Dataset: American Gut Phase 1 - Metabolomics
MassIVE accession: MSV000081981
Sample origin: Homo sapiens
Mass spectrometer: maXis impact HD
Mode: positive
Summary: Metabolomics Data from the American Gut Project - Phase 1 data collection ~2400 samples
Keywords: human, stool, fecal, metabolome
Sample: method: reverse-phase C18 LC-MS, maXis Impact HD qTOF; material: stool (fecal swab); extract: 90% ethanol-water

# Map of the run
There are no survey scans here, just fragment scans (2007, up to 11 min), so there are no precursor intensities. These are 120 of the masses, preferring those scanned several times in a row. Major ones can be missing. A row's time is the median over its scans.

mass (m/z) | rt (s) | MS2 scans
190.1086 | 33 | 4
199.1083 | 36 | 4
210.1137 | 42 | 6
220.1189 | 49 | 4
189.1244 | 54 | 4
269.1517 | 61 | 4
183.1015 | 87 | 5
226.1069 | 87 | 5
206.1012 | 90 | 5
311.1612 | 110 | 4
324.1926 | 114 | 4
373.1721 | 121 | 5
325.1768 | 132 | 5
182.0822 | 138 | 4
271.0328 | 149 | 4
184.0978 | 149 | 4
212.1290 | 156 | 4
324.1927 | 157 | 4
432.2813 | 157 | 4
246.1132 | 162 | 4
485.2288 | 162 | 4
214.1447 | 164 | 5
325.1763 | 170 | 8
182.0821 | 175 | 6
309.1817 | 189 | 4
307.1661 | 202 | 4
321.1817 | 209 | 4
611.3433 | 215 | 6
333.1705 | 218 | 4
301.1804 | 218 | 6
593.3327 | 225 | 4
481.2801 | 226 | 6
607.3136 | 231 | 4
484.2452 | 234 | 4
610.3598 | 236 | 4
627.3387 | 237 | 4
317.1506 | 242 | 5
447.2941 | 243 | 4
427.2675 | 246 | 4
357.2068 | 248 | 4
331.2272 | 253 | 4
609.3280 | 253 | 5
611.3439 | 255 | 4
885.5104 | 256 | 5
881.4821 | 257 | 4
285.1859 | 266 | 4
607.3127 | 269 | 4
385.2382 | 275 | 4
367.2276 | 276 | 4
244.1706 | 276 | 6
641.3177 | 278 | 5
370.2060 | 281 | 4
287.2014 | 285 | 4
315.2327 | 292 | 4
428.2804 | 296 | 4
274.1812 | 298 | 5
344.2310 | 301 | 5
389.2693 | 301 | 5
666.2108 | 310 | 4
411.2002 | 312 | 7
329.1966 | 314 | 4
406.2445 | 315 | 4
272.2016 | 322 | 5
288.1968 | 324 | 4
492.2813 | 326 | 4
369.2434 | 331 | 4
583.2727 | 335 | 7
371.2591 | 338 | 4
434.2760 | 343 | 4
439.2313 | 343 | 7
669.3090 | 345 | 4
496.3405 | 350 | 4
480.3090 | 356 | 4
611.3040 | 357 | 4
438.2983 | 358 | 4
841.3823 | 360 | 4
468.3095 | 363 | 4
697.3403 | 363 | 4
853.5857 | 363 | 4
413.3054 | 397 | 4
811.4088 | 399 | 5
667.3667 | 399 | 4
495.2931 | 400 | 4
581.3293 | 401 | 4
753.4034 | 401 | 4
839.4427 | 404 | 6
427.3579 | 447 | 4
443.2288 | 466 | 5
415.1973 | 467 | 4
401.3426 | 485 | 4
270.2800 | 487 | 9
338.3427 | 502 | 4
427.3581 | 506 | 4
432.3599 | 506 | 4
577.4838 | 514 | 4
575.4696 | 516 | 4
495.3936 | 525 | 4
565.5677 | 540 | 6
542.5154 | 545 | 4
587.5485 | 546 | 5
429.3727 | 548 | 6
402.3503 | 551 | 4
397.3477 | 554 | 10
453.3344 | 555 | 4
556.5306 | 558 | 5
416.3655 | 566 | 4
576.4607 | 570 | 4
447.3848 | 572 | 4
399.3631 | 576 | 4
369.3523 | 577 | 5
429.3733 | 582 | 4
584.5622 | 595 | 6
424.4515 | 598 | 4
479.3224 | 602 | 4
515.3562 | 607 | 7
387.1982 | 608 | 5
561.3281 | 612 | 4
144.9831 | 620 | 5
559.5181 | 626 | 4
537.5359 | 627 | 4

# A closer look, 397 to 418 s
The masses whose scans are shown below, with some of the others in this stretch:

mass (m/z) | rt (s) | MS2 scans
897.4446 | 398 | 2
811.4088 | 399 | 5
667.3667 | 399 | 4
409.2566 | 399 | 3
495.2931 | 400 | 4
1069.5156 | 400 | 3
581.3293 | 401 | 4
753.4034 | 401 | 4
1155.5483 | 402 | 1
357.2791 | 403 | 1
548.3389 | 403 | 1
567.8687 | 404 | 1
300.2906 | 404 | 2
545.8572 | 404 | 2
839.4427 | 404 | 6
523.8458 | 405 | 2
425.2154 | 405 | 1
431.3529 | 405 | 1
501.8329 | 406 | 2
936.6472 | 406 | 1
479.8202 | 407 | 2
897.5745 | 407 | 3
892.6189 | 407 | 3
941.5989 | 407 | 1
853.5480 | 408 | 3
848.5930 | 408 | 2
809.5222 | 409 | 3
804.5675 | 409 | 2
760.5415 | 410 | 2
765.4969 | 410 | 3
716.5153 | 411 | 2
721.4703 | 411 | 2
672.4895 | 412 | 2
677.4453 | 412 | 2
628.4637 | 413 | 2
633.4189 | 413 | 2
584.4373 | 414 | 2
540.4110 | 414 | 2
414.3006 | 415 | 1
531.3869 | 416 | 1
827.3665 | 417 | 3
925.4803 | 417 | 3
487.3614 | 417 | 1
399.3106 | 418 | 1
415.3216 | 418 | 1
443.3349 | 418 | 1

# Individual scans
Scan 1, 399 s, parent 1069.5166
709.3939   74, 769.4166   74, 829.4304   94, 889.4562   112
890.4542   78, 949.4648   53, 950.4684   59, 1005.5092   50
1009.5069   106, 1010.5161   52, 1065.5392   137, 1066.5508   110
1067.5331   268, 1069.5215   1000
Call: Ion formula probably C51H82NaO22+. A better scan would help confirm this. Confidence 0.88.
Fragment ions: 709.3939 C39H58NaO10+; 769.4166 C41H62NaO12+; 889.4562 C45H70NaO16+ (C6H12O6 lost); 1005.5092 C50H78NaO19+ (CH2O2 + H2O lost); 1069.5215 precursor

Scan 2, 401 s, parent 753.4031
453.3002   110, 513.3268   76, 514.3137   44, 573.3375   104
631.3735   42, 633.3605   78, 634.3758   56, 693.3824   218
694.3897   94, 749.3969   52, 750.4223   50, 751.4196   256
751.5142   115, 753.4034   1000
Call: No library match. No formula scored well. Losses from the precursor: C2H4O2 to 693.3824.

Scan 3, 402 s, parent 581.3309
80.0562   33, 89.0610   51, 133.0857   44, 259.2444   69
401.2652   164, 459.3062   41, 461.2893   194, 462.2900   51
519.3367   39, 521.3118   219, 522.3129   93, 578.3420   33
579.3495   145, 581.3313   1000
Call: Ion formula probably C29H50NaO10+. A better scan would help confirm this.

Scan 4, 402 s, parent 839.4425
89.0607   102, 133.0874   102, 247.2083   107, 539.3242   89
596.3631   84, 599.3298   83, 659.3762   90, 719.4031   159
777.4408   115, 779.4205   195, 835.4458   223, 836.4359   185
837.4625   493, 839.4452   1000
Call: Ion formula probably C41H68NaO16+. A better scan would help confirm this.

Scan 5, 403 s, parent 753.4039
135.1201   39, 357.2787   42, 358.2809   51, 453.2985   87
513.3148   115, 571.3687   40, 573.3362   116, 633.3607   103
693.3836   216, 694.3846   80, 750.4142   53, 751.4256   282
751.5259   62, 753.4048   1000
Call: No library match. No formula scored well. Losses from the precursor: C2H4O2 to 693.3836.

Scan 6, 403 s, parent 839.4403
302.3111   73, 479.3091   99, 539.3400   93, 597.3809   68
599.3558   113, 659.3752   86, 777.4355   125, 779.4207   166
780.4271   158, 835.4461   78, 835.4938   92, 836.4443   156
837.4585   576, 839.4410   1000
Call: Ion formula probably C41H68NaO16+.

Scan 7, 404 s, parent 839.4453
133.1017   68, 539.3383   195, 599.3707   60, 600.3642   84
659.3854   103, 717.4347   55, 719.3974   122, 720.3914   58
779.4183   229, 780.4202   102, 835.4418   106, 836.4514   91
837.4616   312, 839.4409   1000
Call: Ion formula probably C41H68NaO16+. A better scan would help confirm this.

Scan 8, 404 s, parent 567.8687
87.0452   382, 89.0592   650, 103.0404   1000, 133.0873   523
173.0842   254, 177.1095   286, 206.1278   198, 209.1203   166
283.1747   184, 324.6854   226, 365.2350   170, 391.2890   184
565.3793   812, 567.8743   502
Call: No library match. No formula scored well. Low-mass fragments fit 133.0873 C6H13O3+, 103.0404 C4H7O3+, 87.0452 C4H7O2+. Commonly read as 133.0873 (polyethylene glycol unit), though other structures fit.

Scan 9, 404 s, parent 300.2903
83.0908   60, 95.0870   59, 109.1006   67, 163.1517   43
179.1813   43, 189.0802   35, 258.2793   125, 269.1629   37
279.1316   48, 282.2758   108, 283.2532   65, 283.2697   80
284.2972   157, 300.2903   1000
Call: Ion formula C18H38NO2+; adduct and structure open.

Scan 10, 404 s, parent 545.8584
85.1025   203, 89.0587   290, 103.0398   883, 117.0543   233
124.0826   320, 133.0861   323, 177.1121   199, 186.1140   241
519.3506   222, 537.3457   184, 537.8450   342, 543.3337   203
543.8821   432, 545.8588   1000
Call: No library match. No formula scored well. Low-mass fragments fit 103.0398 C4H7O3+.

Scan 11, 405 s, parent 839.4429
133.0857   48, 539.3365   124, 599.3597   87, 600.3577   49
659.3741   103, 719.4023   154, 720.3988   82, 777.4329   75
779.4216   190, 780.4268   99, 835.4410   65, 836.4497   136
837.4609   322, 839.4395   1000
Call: Ion formula probably C41H68NaO16+. A better scan would help confirm this.

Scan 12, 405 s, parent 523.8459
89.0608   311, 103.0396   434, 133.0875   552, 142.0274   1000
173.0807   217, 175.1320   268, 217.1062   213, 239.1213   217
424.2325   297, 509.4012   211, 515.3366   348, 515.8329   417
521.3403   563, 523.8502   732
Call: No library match. No formula scored well. Low-mass fragments fit 103.0396 C4H7O3+, 89.0608 C4H9O2+. Commonly read as 89.0608 (polyethylene glycol unit), though other structures fit.

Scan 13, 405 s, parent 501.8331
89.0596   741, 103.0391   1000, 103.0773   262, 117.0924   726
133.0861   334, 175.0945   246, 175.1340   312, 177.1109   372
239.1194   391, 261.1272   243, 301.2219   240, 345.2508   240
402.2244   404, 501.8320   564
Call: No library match. No formula scored well. Low-mass fragments fit 117.0924 C6H13O2+, 103.0391 C4H7O3+, 89.0596 C4H9O2+. Commonly read as 89.0596 (polyethylene glycol unit), though other structures fit.

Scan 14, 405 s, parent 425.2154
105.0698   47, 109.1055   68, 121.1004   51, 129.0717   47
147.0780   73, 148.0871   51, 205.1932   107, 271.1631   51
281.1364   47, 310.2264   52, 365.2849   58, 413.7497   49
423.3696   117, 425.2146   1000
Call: Ion formula probably C20H34NaO8+.

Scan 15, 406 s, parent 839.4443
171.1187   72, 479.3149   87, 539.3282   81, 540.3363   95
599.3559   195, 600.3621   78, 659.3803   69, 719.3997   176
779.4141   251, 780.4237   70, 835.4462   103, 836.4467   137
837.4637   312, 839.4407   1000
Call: Ion formula probably C41H68NaO16+. A better scan would help confirm this.

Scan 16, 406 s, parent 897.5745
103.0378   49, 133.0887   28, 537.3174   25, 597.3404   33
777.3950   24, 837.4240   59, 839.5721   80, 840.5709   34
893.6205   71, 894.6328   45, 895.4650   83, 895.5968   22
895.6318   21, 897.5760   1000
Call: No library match. No formula scored well.

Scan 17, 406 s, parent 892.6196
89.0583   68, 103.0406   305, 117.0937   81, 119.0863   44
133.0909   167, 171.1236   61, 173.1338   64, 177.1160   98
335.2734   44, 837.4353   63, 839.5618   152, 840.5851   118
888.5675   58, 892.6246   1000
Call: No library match. No formula scored well. Low-mass fragments fit 173.1338 C13H17+, 119.0863 C9H11+.

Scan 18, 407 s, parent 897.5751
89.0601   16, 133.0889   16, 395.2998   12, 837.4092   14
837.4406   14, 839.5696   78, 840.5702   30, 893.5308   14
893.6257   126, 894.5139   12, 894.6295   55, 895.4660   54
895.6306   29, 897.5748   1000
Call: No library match. No formula scored well. Low-mass fragments fit 89.0601 C4H9O2+.

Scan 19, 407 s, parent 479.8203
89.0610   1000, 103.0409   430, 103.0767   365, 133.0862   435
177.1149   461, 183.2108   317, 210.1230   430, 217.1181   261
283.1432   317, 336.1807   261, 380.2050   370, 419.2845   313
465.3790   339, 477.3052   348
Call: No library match. No formula scored well. Low-mass fragments fit 103.0767 C5H11O2+, 89.0610 C4H9O2+. Commonly read as 89.0610 (polyethylene glycol unit), though other structures fit.

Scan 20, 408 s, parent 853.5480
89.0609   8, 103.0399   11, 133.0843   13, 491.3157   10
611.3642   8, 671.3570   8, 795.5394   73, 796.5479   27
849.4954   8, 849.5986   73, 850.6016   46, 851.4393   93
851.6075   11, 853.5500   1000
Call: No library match. No formula scored well. Low-mass fragments fit 103.0399 C4H7O3+, 89.0609 C4H9O2+.

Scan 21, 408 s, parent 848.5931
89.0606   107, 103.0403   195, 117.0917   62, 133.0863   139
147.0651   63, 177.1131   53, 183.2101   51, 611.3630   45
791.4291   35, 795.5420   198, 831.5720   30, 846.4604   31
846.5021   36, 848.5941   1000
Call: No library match. No formula scored well. Losses from the precursor: NH3 to 831.5720. Low-mass fragments fit 117.0917 C6H13O2+, 103.0403 C4H7O3+, 89.0606 C4H9O2+. Commonly read as 89.0606 (polyethylene glycol unit), though other structures fit.

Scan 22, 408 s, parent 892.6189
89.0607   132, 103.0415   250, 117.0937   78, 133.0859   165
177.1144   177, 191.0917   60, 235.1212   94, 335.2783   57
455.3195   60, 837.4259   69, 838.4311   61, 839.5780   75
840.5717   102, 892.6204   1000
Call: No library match. No formula scored well. Low-mass fragments fit 89.0607 C4H9O2+. Commonly read as 89.0607 (polyethylene glycol unit), though other structures fit.

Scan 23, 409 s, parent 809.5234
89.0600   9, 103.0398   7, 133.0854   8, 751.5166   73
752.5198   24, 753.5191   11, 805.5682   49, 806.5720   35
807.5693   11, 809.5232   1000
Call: Ion formula probably C39H78NaO15+. Another ion of the same compound would help confirm this.

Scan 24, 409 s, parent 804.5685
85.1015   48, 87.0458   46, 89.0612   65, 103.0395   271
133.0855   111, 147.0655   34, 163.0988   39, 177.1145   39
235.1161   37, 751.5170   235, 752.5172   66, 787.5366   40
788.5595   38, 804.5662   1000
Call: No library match. No formula scored well. Low-mass fragments fit 163.0988 C8H11N4+, 103.0395 C4H7O3+, 85.1015 C6H13+.

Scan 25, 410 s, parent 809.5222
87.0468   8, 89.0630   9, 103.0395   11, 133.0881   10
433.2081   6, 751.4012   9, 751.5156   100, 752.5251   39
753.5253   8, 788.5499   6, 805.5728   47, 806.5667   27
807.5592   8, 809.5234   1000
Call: Ion formula probably C39H78NaO15+. Another ion of the same compound would help confirm this.

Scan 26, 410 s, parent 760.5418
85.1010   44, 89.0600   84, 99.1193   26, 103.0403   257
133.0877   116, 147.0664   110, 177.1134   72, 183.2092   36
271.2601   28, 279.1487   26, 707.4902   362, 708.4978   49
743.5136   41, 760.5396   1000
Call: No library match. No formula scored well. Low-mass fragments fit 103.0403 C4H7O3+, 89.0600 C4H9O2+, 85.1010 C6H13+. Commonly read as 89.0600 (polyethylene glycol unit), though other structures fit.

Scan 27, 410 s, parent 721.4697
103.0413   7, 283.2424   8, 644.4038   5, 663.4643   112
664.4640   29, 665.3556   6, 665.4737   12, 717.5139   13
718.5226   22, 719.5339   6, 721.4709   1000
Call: Ion formula C35H70NaO13+; adduct and structure open. Another ion of the same compound would help confirm this.

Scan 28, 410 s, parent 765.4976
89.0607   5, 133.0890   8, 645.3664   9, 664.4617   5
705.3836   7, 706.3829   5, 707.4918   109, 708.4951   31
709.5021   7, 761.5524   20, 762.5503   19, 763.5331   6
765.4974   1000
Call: Ion formula C37H74NaO14+; adduct and structure open. Another ion of the same compound would help confirm this.

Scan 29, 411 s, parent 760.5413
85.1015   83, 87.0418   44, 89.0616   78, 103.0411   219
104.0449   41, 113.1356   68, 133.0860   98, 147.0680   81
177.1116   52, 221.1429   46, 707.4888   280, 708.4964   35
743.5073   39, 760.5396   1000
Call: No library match. No formula scored well. Low-mass fragments fit 85.1015 C6H13+.

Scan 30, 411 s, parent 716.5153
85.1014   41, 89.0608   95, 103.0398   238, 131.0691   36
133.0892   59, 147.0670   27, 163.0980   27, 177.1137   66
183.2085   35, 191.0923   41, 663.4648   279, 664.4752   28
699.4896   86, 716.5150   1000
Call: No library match. No formula scored well. Losses from the precursor: NH3 to 699.4896. Low-mass fragments fit 103.0398 C4H7O3+, 89.0608 C4H9O2+, 85.1014 C6H13+. Commonly read as 89.0608 (polyethylene glycol unit), though other structures fit.

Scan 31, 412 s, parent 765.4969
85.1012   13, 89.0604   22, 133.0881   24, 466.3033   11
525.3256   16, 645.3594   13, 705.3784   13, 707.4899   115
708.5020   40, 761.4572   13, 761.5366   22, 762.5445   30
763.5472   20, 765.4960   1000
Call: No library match. No formula scored well. Low-mass fragments fit 89.0604 C4H9O2+, 85.1012 C6H13+. Commonly read as 89.0604 (polyethylene glycol unit), though other structures fit.

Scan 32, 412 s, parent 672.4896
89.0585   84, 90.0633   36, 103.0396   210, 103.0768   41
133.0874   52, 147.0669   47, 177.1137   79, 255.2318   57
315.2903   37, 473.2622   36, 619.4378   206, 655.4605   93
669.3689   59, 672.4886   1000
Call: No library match. No formula scored well. Low-mass fragments fit 133.0874 C6H13O3+, 103.0768 C5H11O2+, 103.0396 C4H7O3+. Commonly read as 133.0874 (polyethylene glycol unit), though other structures fit.

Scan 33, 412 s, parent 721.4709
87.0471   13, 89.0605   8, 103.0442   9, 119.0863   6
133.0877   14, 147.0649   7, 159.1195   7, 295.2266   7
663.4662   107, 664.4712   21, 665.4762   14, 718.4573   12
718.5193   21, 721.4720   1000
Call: Tentatively CCCCCCCCCCCCCOCCOCCOCCOCCOCCOCCOCCOCCOCCOCCOCC(=O)O or a related isomer (C35H70O13, [M+Na]+). Confidence 0.66.
Fragment ions: 89.0605 C4H9O2+; 119.0863 C9H11+; 295.2266 C16H32NaO3+; 663.4662 C33H68NaO11+ (C2H2O2 lost); 721.4720 precursor

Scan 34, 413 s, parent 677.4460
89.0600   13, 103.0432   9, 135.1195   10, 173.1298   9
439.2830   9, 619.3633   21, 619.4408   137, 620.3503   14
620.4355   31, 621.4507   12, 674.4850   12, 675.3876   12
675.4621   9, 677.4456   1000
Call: Tentatively CCCCCCCCCCCCCOCCOCCOCCOCCOCCOCCOCCOCCOCCOCC(=O)O or a related isomer (C33H66O12, [M+Na]+). Another ion of the same compound would help confirm this. Confidence 0.58.
Fragment ions: 89.0600 C4H9O2+; 619.4408 C31H64NaO10+ (C2H2O2 lost); 677.4456 precursor

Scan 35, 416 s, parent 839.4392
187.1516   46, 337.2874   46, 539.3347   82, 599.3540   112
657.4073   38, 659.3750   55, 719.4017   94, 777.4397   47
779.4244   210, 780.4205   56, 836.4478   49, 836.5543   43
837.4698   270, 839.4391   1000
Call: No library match. No formula scored well.

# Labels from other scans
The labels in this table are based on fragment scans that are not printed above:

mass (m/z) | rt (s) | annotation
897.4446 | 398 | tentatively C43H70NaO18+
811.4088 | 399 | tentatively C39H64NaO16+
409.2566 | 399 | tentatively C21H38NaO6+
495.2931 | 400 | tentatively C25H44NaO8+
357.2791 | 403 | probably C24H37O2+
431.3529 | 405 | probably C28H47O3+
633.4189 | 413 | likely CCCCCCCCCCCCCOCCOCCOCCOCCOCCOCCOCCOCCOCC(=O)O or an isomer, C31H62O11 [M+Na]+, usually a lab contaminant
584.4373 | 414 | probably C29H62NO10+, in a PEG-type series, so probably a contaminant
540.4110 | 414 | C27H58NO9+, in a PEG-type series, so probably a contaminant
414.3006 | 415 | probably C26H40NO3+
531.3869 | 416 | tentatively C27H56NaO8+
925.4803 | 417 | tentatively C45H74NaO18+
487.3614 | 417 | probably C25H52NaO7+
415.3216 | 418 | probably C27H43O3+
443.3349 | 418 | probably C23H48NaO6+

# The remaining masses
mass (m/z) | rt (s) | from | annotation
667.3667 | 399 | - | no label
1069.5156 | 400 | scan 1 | tentatively C51H82NaO22+
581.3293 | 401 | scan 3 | tentatively C29H50NaO10+
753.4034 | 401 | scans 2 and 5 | no label
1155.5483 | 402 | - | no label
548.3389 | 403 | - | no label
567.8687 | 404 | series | probably an ethoxylated polymer, in a series 44.026 Da apart in neutral mass
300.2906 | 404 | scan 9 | probably C18H38NO2+
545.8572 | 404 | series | probably an ethoxylated polymer, in a series 44.026 Da apart in neutral mass
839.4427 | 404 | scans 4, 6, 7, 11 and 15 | tentatively C41H68NaO16+
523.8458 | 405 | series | probably an ethoxylated polymer, in a series 44.026 Da apart in neutral mass
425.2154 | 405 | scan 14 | tentatively C20H34NaO8+
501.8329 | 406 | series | probably an ethoxylated polymer, in a series 44.026 Da apart in neutral mass
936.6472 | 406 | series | probably an ethoxylated polymer, in a series 44.026 Da apart in neutral mass
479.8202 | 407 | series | probably an ethoxylated polymer, in a series 44.026 Da apart in neutral mass
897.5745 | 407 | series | probably an ethoxylated polymer, in a series 44.026 Da apart in neutral mass
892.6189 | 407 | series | probably an ethoxylated polymer, in a series 44.026 Da apart in neutral mass
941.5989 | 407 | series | probably an ethoxylated polymer, in a series 44.026 Da apart in neutral mass
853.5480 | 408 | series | probably an ethoxylated polymer, in a series 44.026 Da apart in neutral mass
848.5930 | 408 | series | probably an ethoxylated polymer, in a series 44.026 Da apart in neutral mass
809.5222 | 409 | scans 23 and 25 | tentatively C39H78NaO15+, in a PEG-type series, so probably a contaminant
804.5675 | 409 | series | probably an ethoxylated polymer, in a series 44.026 Da apart in neutral mass
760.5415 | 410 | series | probably an ethoxylated polymer, in a series 44.026 Da apart in neutral mass
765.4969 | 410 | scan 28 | probably C37H74NaO14+, in a PEG-type series, so probably a contaminant
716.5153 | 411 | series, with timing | probably [M+NH4]+ of the molecule that gives 721.4703 (C35H70O13), usually a lab contaminant
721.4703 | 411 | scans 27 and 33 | tentatively CCCCCCCCCCCCCOCCOCCOCCOCCOCCOCCOCCOCCOCCOCCOCC(=O)O or an isomer, C35H70O13 [M+Na]+, usually a lab contaminant
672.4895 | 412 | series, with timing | probably [M+NH4]+ of the molecule that gives 677.4453 (C33H66O12), usually a lab contaminant
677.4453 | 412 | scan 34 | tentatively CCCCCCCCCCCCCOCCOCCOCCOCCOCCOCCOCCOCCOCCOCC(=O)O or an isomer, C33H66O12 [M+Na]+, usually a lab contaminant
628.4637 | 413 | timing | probably [M+NH4]+ of the molecule that gives 633.4189 (C31H62O11), usually a lab contaminant
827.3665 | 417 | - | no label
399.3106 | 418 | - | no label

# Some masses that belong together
- At 411 s, 2 masses probably come from one molecule, tentatively CCCCCCCCCCCCCOCCOCCOCCOCCOCCOCCOCCOCCOCCOCCOCC(=O)O or an isomer (C35H70O13), usually a lab contaminant: 721.4703 [M+Na]+ and 716.5153 [M+NH4]+.
- At 412 s, 2 masses probably come from one molecule, tentatively CCCCCCCCCCCCCOCCOCCOCCOCCOCCOCCOCCOCCOCCOCC(=O)O or an isomer (C33H66O12), usually a lab contaminant: 677.4453 [M+Na]+ and 672.4895 [M+NH4]+.
- At 413 s, 2 masses probably come from one molecule, likely CCCCCCCCCCCCCOCCOCCOCCOCCOCCOCCOCCOCCOCC(=O)O or an isomer (C31H62O11), usually a lab contaminant: 633.4189 [M+Na]+ and 628.4637 [M+NH4]+.